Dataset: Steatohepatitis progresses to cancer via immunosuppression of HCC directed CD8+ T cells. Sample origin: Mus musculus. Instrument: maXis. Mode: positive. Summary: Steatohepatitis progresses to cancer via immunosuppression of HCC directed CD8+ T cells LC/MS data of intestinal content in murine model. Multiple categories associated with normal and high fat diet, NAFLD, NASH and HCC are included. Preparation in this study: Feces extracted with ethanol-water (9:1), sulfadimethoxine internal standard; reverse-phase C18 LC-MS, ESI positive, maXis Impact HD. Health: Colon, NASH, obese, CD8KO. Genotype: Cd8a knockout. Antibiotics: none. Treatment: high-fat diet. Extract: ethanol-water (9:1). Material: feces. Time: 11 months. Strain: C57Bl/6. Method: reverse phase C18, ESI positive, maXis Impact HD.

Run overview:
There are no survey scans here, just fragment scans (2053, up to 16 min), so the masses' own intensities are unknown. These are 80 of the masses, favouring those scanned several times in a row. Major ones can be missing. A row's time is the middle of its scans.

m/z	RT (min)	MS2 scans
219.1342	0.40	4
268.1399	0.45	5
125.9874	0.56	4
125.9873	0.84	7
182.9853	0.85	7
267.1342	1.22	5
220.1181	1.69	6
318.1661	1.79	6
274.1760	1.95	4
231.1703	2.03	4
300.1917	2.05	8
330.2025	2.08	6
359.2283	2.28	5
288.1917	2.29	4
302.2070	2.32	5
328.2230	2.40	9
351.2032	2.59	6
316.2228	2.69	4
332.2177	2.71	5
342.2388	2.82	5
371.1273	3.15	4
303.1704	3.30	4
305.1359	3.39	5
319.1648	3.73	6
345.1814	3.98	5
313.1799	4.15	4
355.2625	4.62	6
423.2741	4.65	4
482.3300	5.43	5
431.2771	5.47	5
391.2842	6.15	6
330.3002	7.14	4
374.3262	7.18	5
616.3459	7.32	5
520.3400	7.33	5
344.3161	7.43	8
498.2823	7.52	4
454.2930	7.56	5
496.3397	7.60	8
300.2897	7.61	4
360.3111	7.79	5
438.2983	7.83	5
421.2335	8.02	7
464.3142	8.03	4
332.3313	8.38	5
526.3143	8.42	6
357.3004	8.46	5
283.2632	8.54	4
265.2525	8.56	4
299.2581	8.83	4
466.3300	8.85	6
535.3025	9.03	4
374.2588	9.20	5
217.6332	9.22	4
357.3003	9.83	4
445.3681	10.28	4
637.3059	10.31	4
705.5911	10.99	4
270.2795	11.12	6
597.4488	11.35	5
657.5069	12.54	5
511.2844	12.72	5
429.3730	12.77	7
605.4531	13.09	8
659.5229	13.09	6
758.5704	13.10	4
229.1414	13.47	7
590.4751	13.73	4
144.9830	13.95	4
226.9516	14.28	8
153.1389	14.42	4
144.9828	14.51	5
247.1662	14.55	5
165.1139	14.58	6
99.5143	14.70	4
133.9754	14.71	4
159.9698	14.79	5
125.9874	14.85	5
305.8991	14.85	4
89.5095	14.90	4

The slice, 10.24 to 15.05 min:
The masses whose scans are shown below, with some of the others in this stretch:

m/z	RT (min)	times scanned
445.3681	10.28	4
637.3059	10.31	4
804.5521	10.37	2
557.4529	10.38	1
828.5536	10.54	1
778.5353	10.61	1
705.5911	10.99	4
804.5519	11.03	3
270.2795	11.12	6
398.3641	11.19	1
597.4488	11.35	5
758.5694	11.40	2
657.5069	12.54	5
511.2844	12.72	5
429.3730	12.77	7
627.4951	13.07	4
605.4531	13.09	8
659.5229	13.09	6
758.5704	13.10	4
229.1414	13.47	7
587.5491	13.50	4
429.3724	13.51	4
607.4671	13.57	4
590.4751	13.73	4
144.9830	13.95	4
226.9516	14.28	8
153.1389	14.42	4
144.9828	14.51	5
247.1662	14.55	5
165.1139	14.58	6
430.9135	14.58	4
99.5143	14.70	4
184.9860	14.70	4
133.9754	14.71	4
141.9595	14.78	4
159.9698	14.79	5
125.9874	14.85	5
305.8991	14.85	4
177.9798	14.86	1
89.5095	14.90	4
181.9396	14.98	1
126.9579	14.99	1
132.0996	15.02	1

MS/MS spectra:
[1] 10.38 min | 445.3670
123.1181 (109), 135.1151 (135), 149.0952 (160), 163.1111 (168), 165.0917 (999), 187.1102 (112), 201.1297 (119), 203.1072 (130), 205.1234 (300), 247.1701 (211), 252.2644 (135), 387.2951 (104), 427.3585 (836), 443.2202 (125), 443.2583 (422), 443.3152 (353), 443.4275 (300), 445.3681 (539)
Ion formula C29H49O3+; adduct and structure open. (p = 0.96).
Peak formulas, by exact mass:
445.3681 precursor
427.3585 C29H47O2+ loss of H2O
247.1701 C16H23O2+ loss of C13H26O
203.1072 C13H15O2+
165.0917 C10H13O2+
163.1111 C11H15O+
149.0952 C10H13O+

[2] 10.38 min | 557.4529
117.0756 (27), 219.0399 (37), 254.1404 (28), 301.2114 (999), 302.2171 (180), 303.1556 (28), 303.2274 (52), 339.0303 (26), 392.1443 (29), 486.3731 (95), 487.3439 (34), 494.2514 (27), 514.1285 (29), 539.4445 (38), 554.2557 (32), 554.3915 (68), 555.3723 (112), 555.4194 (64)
Ion formula probably C31H61N2O6+. (p = 0.68).
Peak formulas, by exact mass:
303.2274 C15H31N2O4+
301.2114 C15H29N2O4+

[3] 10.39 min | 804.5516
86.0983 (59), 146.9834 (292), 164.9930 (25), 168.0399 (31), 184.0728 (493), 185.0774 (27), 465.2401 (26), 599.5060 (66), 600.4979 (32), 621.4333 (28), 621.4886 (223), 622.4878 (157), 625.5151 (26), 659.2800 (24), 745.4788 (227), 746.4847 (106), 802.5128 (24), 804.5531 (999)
Ion formula C44H80NNaO8P+; adduct and structure open. (p = 0.98). Likely class: Glycerophospholipids.
Peak formulas, by exact mass:
804.5531 precursor
745.4788 C41H71NaO8P+ loss of C3H9N
621.4886 C41H65O4+
465.2401 C25H38O6P+
164.9930 C2H7NaO5P+
146.9834 C4H4O4P+

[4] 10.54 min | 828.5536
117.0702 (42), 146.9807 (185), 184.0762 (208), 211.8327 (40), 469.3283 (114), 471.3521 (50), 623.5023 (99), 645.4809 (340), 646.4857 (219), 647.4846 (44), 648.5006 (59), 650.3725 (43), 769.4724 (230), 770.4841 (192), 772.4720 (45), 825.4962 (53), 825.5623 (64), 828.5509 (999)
Ion formula C46H80NNaO8P+; adduct and structure open. (p = 0.98). Likely class: Glycerophospholipids.
Peak formulas, by exact mass:
828.5509 precursor
770.4841 C43H72NaO8P+•
184.0762 C12H10NO+
146.9807 C2H5NaO4P+
117.0702 C9H9+

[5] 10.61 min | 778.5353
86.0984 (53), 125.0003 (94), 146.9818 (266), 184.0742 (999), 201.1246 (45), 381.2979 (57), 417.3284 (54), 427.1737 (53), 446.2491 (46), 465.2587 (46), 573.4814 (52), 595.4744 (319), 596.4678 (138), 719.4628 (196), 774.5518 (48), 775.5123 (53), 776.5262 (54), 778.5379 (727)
Likely formula C44H76NO8P ([M+H]+, ion C44H77NO8P+). (p = 0.72).
Peak formulas, by exact mass:
778.5379 precursor
719.4628 C41H68O8P+ loss of C3H9N
596.4678 C38H62NO4+ loss of C6H15O4P
465.2587 C22H42O8P+
381.2979 C23H41O4+
184.0742 C5H15NO4P+
125.0003 C2H6O4P+

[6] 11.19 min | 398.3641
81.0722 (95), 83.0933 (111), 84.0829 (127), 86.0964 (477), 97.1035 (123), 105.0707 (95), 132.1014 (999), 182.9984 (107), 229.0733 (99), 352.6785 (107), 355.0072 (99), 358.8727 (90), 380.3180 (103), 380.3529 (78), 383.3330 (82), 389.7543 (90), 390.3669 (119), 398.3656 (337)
Likely formula C24H47NO3 ([M+H]+, ion C24H48NO3+). (p = 0.94). Likely class: Carboxylic acids and derivatives.
Peak formulas, by exact mass:
398.3656 precursor
380.3529 C24H46NO2+ loss of H2O
132.1014 C6H14NO2+
105.0707 C8H9+
86.0964 C5H12N+
Structure candidates for C24H47NO3 [M+H]+, most likely first:
4-methyl-2-(octadecanoylamino)pentanoic acid, CCCCCCCCCCCCCCCCCC(=O)NC(CC(C)C)C(=O)O: 36%
2-(octadecanoylamino)hexanoic acid, CCCCCCCCCCCCCCCCCC(=O)NC(CCCC)C(=O)O: 5%
none of these: 59%

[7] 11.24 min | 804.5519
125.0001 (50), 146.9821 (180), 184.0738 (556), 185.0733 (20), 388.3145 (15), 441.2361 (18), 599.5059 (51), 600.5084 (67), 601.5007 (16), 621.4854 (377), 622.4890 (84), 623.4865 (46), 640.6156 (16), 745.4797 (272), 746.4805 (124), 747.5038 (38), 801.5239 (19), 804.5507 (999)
Ion formula C44H80NNaO8P+; adduct and structure open. (p = 0.98). Likely class: Glycerophospholipids.
Peak formulas, by exact mass:
804.5507 precursor
745.4797 C41H71NaO8P+ loss of C3H9N
146.9821 C2H5NaO4P+

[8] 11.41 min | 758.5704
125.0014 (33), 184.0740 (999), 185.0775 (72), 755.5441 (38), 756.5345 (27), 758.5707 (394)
Lipid: PC 34:2 (C42H80NO8P, [M+H]+).
Peak formulas, by exact mass:
758.5707 precursor
184.0740 C5H15NO4P+

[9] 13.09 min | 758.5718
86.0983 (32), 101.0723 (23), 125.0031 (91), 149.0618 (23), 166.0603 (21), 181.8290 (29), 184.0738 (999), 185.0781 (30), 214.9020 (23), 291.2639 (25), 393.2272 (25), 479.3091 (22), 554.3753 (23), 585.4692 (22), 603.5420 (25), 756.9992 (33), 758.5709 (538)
phosphatidylcholine; PC 34:2; C42H80NO8P; [M+H]+.
Peak formulas, by exact mass:
758.5709 precursor
184.0738 C5H15NO4P+

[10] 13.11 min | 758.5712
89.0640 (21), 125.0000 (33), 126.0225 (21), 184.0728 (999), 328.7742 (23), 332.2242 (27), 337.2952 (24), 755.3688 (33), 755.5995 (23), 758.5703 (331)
Fragments are those of a phosphatidylcholine. Mass fits PC 34:2, C42H80NO8P, as [M+H]+.
Peak formulas, by exact mass:
758.5703 precursor
184.0728 C5H15NO4P+

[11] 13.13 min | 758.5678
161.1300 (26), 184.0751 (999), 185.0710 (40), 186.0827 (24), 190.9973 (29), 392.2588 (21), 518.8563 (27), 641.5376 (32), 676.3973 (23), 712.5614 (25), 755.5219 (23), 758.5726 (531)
[M+H]+ of PC 34:2, C42H80NO8P. (p = 1.00).
Peak formulas, by exact mass:
758.5726 precursor
184.0751 C12H10NO+

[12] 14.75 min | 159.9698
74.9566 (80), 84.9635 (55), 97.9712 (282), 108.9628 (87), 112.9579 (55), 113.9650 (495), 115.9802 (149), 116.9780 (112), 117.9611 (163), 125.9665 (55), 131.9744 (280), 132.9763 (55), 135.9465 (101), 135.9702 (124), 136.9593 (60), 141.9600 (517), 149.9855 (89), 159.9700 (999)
Ion formula C4H2NO4S+; adduct and structure open. (p = 0.93).
Peak formulas, by exact mass:
159.9700 precursor
141.9600 C4NO3S+ loss of H2O
131.9744 C3H2NO3S+ loss of CO
115.9802 C3H2NO2S+ loss of CO2
113.9650 C3NO2S+ loss of CH2O2

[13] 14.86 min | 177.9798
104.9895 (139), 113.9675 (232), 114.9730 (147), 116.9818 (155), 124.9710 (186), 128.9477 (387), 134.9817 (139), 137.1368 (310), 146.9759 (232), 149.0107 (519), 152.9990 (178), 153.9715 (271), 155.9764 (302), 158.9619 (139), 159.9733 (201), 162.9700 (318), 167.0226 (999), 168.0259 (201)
Reads as inorganic or metal-containing ion. (p = 0.65)

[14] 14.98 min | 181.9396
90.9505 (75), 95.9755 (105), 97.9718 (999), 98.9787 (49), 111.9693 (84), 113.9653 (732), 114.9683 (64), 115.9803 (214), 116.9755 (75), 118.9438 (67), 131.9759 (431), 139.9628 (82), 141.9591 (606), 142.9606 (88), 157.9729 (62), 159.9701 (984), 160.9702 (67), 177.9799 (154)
Reads as inorganic or metal-containing ion. (p = 0.80)

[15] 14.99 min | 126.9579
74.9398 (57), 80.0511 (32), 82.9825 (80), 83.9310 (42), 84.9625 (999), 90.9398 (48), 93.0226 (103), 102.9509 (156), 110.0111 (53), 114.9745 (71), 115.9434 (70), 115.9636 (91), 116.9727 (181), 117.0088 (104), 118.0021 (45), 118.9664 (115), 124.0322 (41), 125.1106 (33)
Reads as inorganic or metal-containing ion. (p = 0.65)

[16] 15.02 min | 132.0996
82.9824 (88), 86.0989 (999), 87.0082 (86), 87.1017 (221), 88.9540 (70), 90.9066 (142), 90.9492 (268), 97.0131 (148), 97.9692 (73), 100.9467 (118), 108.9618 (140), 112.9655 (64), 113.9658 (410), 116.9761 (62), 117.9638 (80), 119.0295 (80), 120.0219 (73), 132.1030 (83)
No formula scored well. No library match.

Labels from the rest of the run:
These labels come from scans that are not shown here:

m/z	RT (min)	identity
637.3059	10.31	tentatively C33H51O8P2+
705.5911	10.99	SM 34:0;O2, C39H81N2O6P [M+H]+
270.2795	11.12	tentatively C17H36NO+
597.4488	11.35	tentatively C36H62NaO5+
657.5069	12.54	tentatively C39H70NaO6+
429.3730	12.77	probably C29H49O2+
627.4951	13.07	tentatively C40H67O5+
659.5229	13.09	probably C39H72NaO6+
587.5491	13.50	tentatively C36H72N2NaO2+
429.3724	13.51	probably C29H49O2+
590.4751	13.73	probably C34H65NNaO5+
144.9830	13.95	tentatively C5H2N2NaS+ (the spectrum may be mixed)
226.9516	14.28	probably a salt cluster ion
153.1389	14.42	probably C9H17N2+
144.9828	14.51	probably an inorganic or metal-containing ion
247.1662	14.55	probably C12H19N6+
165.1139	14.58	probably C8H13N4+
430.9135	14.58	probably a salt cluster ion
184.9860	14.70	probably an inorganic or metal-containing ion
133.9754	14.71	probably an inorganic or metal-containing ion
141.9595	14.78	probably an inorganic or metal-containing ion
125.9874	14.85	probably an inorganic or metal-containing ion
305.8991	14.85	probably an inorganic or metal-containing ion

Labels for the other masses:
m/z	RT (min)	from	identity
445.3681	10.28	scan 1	C29H49O3+
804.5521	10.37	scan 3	C44H80NNaO8P+
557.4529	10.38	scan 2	tentatively C31H61N2O6+
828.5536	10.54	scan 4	C46H80NNaO8P+
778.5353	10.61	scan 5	probably C44H76NO8P [M+H]+
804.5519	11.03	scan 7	C44H80NNaO8P+
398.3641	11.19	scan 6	probably C24H47NO3 [M+H]+
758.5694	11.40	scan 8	PC 34:2, C42H80NO8P [M+H]+
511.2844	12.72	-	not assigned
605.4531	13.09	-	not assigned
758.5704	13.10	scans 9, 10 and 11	PC 34:2, C42H80NO8P [M+H]+
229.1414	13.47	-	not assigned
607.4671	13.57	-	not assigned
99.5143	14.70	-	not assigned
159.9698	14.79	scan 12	C4H2NO4S+
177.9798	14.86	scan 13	probably an inorganic or metal-containing ion
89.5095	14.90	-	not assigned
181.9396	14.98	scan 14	probably an inorganic or metal-containing ion
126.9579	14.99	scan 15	probably an inorganic or metal-containing ion
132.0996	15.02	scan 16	not assigned